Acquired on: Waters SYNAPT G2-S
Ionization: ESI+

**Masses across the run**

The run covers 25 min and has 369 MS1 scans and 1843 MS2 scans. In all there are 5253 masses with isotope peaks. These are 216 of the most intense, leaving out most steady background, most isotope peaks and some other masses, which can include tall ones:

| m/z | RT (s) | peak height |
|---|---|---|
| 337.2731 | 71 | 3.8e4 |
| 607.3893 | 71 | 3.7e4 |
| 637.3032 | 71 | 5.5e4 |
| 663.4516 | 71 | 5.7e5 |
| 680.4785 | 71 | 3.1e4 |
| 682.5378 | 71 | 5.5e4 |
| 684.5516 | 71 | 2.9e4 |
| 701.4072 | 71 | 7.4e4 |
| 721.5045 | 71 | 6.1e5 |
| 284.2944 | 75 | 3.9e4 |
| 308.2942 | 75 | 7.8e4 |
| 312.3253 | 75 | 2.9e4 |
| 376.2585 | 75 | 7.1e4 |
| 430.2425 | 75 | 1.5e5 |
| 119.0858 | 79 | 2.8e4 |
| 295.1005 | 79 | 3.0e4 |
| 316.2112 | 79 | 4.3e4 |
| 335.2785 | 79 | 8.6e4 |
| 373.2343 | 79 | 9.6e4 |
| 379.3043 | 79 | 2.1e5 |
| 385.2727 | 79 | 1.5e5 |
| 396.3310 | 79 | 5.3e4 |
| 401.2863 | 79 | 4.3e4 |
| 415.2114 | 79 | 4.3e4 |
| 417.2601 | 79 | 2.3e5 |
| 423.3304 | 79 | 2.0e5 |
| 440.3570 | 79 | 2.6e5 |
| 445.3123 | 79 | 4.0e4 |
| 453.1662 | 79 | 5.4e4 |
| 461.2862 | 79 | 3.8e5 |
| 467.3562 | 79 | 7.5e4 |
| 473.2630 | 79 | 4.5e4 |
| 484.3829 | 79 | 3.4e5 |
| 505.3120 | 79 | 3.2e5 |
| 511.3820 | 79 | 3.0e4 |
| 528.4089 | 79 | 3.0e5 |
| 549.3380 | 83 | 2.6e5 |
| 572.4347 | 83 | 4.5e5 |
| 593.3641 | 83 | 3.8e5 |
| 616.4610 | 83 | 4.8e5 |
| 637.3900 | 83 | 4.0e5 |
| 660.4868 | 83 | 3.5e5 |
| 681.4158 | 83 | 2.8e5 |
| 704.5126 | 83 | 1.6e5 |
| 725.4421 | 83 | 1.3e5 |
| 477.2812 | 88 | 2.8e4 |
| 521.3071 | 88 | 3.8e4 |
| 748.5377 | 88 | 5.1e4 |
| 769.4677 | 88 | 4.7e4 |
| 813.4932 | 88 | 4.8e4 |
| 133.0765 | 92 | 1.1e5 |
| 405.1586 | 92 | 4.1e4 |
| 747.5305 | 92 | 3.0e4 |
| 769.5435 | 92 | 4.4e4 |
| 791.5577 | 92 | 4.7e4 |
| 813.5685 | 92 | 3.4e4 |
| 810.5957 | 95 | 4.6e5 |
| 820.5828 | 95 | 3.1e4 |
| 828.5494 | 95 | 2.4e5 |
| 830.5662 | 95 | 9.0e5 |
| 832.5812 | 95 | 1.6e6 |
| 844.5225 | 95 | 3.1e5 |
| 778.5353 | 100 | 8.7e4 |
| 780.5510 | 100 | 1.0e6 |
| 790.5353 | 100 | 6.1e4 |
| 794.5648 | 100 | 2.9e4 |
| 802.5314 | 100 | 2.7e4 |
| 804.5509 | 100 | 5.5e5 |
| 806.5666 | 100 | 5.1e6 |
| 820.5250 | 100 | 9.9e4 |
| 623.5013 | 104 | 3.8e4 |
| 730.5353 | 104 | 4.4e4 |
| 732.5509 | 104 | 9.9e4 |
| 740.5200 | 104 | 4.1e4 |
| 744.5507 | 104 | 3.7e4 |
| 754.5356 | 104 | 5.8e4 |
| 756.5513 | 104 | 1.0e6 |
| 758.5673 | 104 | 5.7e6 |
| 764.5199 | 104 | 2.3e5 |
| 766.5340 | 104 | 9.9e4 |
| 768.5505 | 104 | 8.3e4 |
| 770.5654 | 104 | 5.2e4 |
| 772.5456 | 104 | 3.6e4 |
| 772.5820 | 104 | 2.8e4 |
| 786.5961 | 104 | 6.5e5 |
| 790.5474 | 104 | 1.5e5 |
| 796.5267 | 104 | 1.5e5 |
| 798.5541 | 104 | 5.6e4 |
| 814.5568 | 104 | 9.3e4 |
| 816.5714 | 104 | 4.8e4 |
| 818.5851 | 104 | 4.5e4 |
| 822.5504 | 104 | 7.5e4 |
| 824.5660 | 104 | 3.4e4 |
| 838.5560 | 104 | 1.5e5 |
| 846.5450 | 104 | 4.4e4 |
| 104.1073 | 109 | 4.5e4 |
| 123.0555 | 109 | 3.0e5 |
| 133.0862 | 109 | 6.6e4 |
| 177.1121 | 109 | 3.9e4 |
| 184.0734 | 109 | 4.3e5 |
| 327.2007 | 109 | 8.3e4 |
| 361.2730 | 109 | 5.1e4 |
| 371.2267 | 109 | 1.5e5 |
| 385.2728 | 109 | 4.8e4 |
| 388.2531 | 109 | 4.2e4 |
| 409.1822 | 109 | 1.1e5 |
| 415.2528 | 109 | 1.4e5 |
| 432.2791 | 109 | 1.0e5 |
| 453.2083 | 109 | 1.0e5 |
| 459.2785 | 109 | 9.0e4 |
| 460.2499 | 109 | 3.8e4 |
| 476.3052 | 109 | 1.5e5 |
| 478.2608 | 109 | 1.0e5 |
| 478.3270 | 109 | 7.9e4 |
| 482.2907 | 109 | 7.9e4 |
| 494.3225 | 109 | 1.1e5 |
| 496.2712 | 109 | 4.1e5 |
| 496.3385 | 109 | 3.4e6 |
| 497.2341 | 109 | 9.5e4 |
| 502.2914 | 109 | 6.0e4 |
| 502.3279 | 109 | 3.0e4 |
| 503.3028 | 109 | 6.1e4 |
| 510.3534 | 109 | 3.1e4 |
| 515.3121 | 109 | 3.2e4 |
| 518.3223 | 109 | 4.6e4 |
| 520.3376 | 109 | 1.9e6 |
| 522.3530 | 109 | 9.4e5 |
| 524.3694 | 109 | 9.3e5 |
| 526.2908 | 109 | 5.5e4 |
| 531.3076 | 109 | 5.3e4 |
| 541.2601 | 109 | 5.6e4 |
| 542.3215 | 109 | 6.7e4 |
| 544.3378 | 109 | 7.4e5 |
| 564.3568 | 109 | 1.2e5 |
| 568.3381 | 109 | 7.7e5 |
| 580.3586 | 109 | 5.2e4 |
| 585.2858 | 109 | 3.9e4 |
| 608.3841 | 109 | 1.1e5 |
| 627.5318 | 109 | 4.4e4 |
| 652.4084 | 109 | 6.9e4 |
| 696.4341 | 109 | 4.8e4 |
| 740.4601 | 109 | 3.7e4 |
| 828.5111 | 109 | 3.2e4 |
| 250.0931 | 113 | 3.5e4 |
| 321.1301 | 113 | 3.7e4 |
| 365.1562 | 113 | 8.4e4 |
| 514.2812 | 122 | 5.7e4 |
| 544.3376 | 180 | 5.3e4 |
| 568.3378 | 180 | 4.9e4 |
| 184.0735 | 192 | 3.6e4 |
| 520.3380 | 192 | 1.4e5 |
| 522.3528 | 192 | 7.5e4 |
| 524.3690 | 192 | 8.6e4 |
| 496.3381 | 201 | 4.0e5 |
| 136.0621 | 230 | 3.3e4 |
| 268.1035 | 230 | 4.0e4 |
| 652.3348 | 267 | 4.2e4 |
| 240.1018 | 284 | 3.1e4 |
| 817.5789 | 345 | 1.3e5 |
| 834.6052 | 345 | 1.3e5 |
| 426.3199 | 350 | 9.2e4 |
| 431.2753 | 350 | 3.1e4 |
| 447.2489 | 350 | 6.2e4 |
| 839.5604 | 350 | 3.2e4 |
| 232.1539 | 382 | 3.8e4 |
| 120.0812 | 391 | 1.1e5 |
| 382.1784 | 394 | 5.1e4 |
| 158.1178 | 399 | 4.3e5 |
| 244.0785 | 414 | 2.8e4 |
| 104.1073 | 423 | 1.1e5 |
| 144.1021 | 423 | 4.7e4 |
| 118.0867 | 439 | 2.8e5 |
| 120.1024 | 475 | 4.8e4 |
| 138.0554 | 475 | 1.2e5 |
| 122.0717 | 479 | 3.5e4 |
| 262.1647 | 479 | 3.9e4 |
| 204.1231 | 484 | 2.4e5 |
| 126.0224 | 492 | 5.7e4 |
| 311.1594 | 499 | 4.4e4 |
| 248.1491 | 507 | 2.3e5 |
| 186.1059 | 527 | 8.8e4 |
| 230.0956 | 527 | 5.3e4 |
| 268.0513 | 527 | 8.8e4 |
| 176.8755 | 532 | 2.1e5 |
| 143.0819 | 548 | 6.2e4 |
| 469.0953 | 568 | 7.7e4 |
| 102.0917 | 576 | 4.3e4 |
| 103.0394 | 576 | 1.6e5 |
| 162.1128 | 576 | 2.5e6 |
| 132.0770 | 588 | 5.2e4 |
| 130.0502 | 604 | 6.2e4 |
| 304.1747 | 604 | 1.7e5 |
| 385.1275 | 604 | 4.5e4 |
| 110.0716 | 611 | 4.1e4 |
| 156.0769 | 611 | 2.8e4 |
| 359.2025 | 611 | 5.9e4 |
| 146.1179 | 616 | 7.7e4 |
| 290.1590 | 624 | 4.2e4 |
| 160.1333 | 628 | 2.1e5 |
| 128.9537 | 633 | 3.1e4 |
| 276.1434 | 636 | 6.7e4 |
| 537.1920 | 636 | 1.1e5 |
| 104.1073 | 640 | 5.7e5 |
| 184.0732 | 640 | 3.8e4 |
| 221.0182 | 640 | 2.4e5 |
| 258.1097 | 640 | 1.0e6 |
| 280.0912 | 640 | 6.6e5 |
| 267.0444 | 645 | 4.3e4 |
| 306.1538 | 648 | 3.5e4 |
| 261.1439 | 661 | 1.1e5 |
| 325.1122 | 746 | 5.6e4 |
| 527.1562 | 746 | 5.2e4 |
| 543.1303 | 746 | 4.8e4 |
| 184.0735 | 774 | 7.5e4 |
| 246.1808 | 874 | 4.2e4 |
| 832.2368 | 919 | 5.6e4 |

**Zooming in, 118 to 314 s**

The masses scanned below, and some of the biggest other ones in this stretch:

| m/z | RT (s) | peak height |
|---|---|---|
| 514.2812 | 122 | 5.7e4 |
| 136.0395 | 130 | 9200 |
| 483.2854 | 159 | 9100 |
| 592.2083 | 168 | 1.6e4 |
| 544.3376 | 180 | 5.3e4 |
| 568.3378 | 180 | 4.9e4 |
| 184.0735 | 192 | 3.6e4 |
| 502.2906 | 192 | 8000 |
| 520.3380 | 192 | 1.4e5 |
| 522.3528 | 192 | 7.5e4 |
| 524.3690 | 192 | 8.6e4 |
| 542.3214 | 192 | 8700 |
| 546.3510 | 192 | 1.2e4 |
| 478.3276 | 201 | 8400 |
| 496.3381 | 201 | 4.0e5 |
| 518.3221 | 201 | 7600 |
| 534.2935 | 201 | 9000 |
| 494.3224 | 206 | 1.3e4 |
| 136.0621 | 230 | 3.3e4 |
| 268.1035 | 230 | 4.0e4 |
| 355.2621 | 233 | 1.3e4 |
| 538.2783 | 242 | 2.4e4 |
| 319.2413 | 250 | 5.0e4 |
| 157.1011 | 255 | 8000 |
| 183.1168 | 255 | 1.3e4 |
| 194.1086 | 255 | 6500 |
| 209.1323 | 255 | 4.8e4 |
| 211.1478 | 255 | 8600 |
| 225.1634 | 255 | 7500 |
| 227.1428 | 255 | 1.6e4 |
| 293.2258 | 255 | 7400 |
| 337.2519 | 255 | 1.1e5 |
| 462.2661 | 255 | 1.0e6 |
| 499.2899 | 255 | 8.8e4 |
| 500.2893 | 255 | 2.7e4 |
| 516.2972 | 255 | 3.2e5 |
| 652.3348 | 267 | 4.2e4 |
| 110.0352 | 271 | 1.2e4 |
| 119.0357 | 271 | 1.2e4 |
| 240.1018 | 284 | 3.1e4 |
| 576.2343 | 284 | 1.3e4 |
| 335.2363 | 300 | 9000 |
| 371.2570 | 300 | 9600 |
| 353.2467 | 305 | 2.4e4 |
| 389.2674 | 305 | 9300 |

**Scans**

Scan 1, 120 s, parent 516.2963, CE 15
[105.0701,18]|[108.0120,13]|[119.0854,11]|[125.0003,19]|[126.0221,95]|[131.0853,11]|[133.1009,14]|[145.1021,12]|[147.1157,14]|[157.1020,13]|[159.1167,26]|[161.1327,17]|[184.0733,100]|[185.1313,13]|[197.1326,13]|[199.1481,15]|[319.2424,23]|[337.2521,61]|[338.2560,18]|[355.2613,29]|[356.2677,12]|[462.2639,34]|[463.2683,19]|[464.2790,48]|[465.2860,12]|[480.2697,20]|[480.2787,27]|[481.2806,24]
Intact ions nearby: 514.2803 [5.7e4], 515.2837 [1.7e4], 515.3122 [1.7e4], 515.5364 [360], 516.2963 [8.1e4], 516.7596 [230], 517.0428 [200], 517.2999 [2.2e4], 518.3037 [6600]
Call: C26H46NO7S+ fits the precursor's mass; [M+H]+ of C26H45NO7S. Structure not assigned.
Fragment ions:
480.2787: C26H42NO5S+
465.2860: C26H41O7+
337.2521: C24H33O+
319.2424: C24H31+
199.1481: C15H19+
197.1326: C15H17+
161.1327: C12H17+
159.1167: C12H15+
157.1020: C12H13+
145.1021: C11H13+
133.1009: C10H13+
131.0853: C10H11+
126.0221: C2H8NO3S+
119.0854: C9H11+
108.0120: C2H6NO2S+
105.0701: C8H9+

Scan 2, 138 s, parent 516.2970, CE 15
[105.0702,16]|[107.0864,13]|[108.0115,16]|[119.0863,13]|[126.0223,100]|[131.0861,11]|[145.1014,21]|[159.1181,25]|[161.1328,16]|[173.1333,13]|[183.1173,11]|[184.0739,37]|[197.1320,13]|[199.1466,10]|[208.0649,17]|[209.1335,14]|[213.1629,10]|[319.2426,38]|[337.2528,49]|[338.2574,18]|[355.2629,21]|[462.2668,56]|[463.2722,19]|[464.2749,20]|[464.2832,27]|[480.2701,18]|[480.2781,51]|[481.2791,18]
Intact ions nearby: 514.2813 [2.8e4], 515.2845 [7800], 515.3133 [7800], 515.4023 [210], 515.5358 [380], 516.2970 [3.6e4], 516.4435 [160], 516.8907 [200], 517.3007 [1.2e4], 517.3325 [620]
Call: Level 3: C26H45NO7S | [M+H]+ | Taurocholic acid or isomer | CC(CCC(O)=NCCS(=O)(=O)O)C1CCC2C3C(O)CC4CC(O)CCC4(C)C3CC(O)C12C The isomer taurohyocholic acid (CC(CCC(=O)NCCS(=O)(=O)O)C1CCC2C3C(O)C(O)C4CC(O)CCC4(C)C3CCC12C) fits about as well. (Lipids and lipid-like molecules / Steroids and steroid derivatives).
Fragment ions:
480.2781: C26H42NO5S+
462.2668: C26H40NO4S+
355.2629: C24H35O2+
337.2528: C24H33O+
319.2426: C24H31+
213.1629: C16H21+
209.1335: C16H17+
197.1320: C15H17+
183.1173: C14H15+
173.1333: C13H17+
161.1328: C12H17+
145.1014: C11H13+
131.0861: C10H11+
126.0223: C2H8NO3S+
119.0863: C9H11+
107.0864: C8H11+
105.0702: C8H9+

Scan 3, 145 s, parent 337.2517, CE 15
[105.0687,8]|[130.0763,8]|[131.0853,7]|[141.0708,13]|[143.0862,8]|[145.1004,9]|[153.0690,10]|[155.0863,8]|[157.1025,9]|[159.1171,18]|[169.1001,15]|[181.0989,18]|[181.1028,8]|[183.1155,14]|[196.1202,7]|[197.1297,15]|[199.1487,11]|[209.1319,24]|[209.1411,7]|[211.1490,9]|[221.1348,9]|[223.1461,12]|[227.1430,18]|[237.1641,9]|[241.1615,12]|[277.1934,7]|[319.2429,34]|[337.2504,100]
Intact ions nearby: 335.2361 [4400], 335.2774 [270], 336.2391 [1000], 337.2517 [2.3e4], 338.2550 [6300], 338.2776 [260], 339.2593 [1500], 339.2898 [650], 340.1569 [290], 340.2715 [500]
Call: Comes out with scan 2, which has this ion among its fragments, so it may be a piece broken off in the ion source. From this scan alone: Losses from the precursor: H2O to 319.2429. Fragments with one fitting formula: 159.1171 C12H15+, 131.0853 C10H11+.

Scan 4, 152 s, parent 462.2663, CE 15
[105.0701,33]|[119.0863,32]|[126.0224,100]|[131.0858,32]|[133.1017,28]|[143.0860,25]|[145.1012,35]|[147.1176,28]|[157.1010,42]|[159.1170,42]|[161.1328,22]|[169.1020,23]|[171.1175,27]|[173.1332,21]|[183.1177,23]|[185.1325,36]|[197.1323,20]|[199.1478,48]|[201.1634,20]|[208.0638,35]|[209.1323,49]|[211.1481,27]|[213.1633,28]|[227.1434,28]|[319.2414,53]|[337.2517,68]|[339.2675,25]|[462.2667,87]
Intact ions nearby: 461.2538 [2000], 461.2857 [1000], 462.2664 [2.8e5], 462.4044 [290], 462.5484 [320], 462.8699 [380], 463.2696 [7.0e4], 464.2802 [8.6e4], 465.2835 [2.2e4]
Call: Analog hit: Taurodeoxycholic acid | CC(CCC(=O)NCCS(=O)(=O)O)C1CCC2C3CCC4CC(O)CCC4(C)C3CC(O)C12C | [M+H-2H2O]+ | delta -2.0157 | -H2. Ion formula C26H40NO4S+. The scaffold is a hypothesis.
Fragment ions:
462.2667: C26H40NO4S+ (precursor)
339.2675: C24H35O+
337.2517: C24H33O+
319.2414: C24H31+
227.1434: C16H19O+
213.1633: C16H21+
211.1481: C16H19+
209.1323: C16H17+
208.0638: C7H14NO4S+
201.1634: C15H21+
199.1478: C15H19+
197.1323: C15H17+
185.1325: C14H17+
183.1177: C14H15+
173.1332: C13H17+
171.1175: C13H15+
161.1328: C12H17+
159.1170: C12H15+
157.1010: C12H13+
147.1176: C11H15+
145.1012: C11H13+
143.0860: C11H11+
133.1017: C10H13+
131.0858: C10H11+
126.0224: C2H8NO3S+
119.0863: C9H11+
105.0701: C8H9+

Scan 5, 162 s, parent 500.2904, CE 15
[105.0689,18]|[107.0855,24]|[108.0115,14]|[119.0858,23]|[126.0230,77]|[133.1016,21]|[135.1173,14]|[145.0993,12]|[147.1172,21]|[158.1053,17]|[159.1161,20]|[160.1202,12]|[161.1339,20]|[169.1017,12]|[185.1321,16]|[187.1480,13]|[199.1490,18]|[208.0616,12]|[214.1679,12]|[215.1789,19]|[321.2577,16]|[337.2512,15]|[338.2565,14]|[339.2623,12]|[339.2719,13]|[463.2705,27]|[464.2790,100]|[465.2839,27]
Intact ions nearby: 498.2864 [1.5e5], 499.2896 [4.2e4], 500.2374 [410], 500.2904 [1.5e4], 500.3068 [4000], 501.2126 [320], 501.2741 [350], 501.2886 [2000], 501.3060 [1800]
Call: Fragments with one fitting formula: 169.1017 C13H13+, 147.1172 C11H15+, 135.1173 C10H15+, 133.1016 C10H13+, 119.0858 C9H11+, 107.0855 C8H11+. Ranked ion formulas (unconfirmed): C29H43NO4P+, score 0.12.

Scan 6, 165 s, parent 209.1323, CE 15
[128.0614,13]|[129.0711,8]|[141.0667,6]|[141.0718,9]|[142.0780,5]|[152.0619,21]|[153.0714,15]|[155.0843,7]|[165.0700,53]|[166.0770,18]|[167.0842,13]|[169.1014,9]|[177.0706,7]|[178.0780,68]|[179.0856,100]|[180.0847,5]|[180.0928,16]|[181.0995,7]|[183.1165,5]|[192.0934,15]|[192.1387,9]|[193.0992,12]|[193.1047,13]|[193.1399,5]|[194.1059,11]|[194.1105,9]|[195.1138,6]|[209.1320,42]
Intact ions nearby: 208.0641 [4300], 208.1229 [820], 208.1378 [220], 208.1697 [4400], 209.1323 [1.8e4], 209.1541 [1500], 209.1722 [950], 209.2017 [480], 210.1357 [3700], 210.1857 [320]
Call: This mass peaks at the same time as that of scan 4, which has this ion among its fragments, so it may be a piece formed before the scan. Going by this scan only: Best ion formula, uncertain: C16H17+. The call may need more than this one scan. (p = 0.81).
Fragment ions:
209.1320: C16H17+ (precursor)
183.1165: C14H15+
180.0928: C14H12+•
179.0856: C14H11+
169.1014: C13H13+
166.0770: C13H10+•
165.0700: C13H9+
152.0619: C12H8+•
128.0614: C10H8+•

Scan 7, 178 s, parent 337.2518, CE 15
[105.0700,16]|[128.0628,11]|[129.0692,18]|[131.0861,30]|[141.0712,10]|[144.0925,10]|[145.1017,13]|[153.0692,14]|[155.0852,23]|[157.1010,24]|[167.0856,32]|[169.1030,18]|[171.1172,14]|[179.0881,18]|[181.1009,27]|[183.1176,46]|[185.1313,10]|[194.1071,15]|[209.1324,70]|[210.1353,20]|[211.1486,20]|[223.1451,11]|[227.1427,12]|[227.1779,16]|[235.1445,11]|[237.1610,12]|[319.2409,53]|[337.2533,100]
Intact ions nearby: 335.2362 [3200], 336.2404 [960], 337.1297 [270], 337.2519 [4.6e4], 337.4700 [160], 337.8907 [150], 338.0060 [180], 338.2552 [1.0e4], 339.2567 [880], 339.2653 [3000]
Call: This mass peaks at the same time as that of scan 2, whose fragments include this mass, so it may be a piece formed before the scan. Without that clue: Probably not a sample metabolite as such: calcium adduct ion, CaC18H37N2O+. (p = 0.56)

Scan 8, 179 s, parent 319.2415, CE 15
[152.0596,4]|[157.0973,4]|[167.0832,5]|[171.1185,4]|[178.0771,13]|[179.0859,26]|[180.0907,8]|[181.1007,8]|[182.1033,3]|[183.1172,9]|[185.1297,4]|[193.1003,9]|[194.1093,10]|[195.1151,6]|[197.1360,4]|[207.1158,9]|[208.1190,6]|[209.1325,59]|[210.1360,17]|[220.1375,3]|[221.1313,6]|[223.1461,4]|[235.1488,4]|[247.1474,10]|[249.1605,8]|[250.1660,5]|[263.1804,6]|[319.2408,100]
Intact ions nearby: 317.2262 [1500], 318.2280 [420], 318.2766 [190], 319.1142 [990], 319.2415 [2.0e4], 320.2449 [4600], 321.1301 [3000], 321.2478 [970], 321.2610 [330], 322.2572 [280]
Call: This mass peaks at the same time as that of scan 2, whose fragments include this mass, so it may be a piece broken off in the ion source. Without that clue: Ranked ion formulas (unconfirmed): C24H31+, score 0.77. Under C24H31+: fragments: 263.1804 C20H23+, 247.1474 C19H19+, 235.1488 C18H19+, 209.1325 C16H17+, 193.1003 C15H13+, 183.1172 C14H15+, 181.1007 C14H13+, 179.0859 C14H11+.

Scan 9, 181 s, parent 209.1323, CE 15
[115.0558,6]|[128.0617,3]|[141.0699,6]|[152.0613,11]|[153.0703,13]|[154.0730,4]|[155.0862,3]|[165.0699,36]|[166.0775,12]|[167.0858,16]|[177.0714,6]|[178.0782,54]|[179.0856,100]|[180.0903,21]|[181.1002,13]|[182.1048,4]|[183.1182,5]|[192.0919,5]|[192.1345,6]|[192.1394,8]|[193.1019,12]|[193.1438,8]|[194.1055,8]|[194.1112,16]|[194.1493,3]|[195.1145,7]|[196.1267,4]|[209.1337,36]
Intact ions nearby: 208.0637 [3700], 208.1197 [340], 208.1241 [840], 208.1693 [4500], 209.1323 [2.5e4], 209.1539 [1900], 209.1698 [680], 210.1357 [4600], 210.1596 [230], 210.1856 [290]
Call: This mass peaks at the same time as that of scan 4, whose fragments include this mass, so it may be a piece formed before the scan. Without that clue: Best ion formula, uncertain: C16H17+. The call may need more than this one scan. (p = 0.80).
Fragment ions:
209.1337: C16H17+ (precursor)
193.1019: C15H13+
179.0856: C14H11+
167.0858: C13H11+
166.0775: C13H10+•
165.0699: C13H9+
153.0703: C12H9+
152.0613: C12H8+•
141.0699: C11H9+

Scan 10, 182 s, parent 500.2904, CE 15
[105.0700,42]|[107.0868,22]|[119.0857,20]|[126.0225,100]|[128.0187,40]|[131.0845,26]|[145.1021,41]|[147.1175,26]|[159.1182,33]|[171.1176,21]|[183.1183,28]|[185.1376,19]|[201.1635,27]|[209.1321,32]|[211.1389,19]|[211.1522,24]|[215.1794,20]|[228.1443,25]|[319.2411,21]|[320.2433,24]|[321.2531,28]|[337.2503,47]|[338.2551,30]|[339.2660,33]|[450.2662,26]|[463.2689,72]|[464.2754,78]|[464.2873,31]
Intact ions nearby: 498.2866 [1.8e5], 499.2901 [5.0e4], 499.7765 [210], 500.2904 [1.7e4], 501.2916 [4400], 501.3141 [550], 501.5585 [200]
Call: Fragments with one fitting formula: 119.0857 C9H11+, 105.0700 C8H9+.

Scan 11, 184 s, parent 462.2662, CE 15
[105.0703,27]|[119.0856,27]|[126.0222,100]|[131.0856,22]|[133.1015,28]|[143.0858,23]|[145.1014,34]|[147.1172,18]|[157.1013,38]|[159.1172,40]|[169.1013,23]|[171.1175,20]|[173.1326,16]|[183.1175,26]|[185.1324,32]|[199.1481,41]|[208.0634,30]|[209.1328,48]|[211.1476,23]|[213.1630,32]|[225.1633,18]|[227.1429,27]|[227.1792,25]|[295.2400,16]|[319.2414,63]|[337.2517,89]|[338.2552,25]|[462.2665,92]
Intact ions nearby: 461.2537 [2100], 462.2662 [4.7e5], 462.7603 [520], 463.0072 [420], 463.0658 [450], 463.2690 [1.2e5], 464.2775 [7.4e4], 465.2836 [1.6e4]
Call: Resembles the [M+H-2H2O]+ spectrum of Taurodeoxycholic acid (CC(CCC(=O)NCCS(=O)(=O)O)C1CCC2C3CCC4CC(O)CCC4(C)C3CC(O)C12C, m/z 464.2829); the precursor differs by -H2. Ion formula C26H40NO4S+. Treat the relationship as a lead only.
Fragment ions:
462.2665: C26H40NO4S+ (precursor)
337.2517: C24H33O+
319.2414: C24H31+
227.1792: C17H23+
227.1429: C16H19O+
225.1633: C17H21+
213.1630: C16H21+
211.1476: C16H19+
209.1328: C16H17+
208.0634: C7H14NO4S+
199.1481: C15H19+
185.1324: C14H17+
183.1175: C14H15+
173.1326: C13H17+
171.1175: C13H15+
159.1172: C12H15+
157.1013: C12H13+
147.1172: C11H15+
145.1014: C11H13+
143.0858: C11H11+
133.1015: C10H13+
131.0856: C10H11+
126.0222: C2H8NO3S+
119.0856: C9H11+
105.0703: C8H9+

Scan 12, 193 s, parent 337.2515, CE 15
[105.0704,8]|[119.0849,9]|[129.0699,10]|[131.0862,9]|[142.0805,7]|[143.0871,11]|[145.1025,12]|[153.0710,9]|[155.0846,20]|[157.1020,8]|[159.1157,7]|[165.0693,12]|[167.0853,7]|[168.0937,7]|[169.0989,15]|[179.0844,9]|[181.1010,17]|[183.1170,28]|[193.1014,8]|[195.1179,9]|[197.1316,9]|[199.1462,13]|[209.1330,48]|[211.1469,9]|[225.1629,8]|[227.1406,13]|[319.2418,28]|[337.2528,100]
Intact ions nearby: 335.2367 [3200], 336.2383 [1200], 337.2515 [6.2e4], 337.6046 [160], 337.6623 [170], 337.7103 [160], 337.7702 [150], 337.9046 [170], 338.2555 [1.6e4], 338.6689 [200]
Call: This mass peaks at the same time as that of scan 2, whose fragments include this mass, so it may be a piece broken off in the ion source. Without that clue: Probably not a sample metabolite as such: calcium adduct ion, CaC18H37N2O+. (p = 0.60)

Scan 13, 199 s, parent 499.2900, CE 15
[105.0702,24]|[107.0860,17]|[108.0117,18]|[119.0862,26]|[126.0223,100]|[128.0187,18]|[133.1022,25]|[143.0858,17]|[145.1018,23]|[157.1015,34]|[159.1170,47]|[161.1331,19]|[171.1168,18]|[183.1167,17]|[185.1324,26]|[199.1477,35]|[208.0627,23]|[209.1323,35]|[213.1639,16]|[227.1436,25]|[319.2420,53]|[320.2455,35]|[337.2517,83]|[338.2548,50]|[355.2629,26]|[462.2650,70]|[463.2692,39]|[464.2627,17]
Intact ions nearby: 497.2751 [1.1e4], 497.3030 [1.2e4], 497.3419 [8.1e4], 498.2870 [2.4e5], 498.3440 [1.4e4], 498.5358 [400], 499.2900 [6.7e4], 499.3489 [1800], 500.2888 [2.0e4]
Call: Fragments with one fitting formula: 171.1168 C13H15+, 159.1170 C12H15+, 157.1015 C12H13+, 143.0858 C11H11+, 107.0860 C8H11+, 105.0702 C8H9+.

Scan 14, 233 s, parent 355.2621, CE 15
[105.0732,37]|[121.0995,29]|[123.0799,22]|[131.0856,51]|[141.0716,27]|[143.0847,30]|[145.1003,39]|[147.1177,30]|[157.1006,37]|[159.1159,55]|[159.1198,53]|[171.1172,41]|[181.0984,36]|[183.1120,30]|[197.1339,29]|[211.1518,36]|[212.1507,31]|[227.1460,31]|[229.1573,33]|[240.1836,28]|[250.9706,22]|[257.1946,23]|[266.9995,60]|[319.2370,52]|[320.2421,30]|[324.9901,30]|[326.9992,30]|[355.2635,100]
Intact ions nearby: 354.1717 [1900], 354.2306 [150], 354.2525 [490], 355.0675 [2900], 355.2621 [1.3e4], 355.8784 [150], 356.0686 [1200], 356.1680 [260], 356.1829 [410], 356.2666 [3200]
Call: Best ion formula, uncertain: C24H35O2+. Much of the strong signal is not assigned to this ion.

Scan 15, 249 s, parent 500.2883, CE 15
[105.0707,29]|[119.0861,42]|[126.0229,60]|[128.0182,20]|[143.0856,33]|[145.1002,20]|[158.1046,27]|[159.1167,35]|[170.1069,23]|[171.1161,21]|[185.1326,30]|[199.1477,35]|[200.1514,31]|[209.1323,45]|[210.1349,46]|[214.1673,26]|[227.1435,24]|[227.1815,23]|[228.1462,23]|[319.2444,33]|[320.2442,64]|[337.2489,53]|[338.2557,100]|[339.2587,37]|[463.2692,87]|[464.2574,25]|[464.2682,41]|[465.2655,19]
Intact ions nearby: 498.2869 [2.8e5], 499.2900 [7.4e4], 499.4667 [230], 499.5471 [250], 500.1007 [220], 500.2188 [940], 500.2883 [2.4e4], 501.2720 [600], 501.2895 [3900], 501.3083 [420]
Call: Losses from the precursor: 2 H2O to 464.2682. Fragments with one fitting formula: 159.1167 C12H15+, 143.0856 C11H11+.

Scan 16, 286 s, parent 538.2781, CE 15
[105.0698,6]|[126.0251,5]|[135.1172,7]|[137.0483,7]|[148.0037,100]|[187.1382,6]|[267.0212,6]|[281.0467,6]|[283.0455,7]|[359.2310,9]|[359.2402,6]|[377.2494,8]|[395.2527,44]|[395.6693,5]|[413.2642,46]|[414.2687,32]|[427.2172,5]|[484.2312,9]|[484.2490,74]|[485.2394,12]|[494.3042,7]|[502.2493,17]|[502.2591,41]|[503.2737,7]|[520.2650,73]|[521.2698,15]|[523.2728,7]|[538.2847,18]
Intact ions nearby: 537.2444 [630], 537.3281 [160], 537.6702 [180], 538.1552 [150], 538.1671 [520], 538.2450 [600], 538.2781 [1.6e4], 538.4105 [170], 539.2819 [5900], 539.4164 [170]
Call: Ion formula C26H45NNaO7S+; adduct and structure open. A better scan would help confirm this.

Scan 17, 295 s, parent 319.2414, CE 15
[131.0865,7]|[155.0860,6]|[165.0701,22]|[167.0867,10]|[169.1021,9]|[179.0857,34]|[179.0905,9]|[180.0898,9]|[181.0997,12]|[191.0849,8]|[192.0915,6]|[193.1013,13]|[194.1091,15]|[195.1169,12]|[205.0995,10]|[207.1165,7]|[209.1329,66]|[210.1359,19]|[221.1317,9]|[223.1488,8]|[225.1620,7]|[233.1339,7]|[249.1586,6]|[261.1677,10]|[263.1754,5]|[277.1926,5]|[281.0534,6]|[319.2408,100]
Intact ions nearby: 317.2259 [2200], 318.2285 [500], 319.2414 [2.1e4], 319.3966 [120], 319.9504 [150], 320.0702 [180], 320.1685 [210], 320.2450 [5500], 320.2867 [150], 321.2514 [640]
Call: This mass peaks at the same time as that of scan 2, whose fragments include this mass, so it may be a piece formed before the scan. Without that clue: Ranked ion formulas (unconfirmed): C24H31+, score 0.69. Under C24H31+: peaks explained: 223.1488 C17H19+, 221.1317 C17H17+, 209.1329 C16H17+, 207.1165 C16H15+, 195.1169 C15H15+, 193.1013 C15H13+, 191.0849 C15H11+, 179.0857 C14H11+, 169.1021 C13H13+, 165.0701 C13H9+, 155.0860 C12H11+, 131.0865 C10H11+.

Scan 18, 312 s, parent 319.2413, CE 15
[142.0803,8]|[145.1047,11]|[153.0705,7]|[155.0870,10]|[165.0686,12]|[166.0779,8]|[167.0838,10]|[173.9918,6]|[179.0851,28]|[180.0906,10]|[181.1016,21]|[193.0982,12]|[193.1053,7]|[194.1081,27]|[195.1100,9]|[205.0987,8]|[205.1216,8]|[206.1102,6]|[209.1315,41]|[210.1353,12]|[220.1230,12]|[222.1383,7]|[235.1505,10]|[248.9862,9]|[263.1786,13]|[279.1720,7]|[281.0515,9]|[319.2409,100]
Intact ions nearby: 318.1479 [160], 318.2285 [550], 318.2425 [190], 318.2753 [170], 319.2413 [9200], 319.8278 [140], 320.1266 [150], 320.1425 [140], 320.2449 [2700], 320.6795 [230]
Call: This mass peaks at the same time as that of scan 2, whose fragments include this mass, so it may be a piece broken off in the ion source. Going by this scan only: Best ion formula, uncertain: C24H31+. This ion alone may not settle the call.

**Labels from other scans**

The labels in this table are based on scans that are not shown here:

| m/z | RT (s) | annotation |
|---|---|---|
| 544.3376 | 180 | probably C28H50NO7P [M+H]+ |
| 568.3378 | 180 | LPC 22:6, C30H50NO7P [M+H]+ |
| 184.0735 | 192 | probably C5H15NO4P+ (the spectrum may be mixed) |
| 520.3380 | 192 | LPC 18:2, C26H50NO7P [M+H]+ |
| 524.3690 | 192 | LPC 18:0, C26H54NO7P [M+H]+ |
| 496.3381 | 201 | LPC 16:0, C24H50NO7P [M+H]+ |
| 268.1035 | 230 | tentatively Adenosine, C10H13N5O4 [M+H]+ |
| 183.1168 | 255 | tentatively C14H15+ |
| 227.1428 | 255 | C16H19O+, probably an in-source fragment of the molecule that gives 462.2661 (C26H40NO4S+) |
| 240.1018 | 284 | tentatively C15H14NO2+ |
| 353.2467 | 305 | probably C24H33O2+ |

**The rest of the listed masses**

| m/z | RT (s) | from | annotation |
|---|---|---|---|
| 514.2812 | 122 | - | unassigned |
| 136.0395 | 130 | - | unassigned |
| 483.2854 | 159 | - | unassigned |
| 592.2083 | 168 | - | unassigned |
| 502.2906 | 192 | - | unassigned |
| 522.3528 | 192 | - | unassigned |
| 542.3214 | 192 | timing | probably [M+Na]+ of the molecule that gives 520.3380 (LPC 18:2) |
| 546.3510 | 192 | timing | probably [M+Na]+ of the molecule that gives 524.3690 (LPC 18:0) |
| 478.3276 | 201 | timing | probably [M+H-H2O]+ of the molecule that gives 496.3381 (LPC 16:0) |
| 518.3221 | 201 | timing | probably [M+Na]+ of the molecule that gives 496.3381 (LPC 16:0) |
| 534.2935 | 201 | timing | probably [M+K]+ of the molecule that gives 496.3381 (LPC 16:0) |
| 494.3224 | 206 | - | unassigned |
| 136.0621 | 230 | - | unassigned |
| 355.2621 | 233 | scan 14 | tentatively C24H35O2+ (the spectrum may be mixed) |
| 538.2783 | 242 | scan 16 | probably C26H45NNaO7S+ |
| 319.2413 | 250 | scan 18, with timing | C24H31+, probably an in-source fragment of the molecule that gives 516.2972 (tentatively Taurocholic acid or an isomer) |
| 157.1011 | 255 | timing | probably an in-source fragment of the molecule that gives 462.2661 (C26H40NO4S+) |
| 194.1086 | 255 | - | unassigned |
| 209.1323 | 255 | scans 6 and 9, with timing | C16H17+, probably an in-source fragment of the molecule that gives 462.2661 (C26H40NO4S+) |
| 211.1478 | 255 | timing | probably an in-source fragment of the molecule that gives 462.2661 (C26H40NO4S+) |
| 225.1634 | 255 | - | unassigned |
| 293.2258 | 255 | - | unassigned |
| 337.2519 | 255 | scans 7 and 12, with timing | probably an in-source fragment of the molecule that gives 516.2972 (tentatively Taurocholic acid or an isomer) |
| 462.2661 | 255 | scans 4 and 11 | C26H40NO4S+ |
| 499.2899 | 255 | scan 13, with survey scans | probably an isotope peak of 498.2867 |
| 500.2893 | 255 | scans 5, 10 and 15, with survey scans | probably an isotope peak of 498.2867 |
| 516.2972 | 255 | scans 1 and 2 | tentatively Taurocholic acid or an isomer, C26H45NO7S [M+H]+ |
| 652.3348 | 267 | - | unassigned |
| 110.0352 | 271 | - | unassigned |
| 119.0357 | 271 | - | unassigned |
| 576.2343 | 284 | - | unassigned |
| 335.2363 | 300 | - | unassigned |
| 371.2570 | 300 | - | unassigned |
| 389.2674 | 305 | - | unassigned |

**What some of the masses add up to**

- At 192 s, 2 masses probably come from one molecule, LPC 18:2 (C26H50NO7P): 520.3380 [M+H]+ and 542.3214 [M+Na]+.
- At 192 s, 2 masses probably come from one molecule, LPC 18:0 (C26H54NO7P): 524.3690 [M+H]+ and 546.3510 [M+Na]+.
- At 201 s, 4 masses probably come from one molecule, LPC 16:0 (C24H50NO7P): 496.3381 [M+H]+, 518.3221 [M+Na]+, 534.2935 [M+K]+ and 478.3276 [M+H-H2O]+.
- At 255 s, 3 masses probably come from one molecule, tentatively Taurocholic acid or an isomer (C26H45NO7S): 516.2972 [M+H]+, 319.2413 fragment and 337.2519 fragment.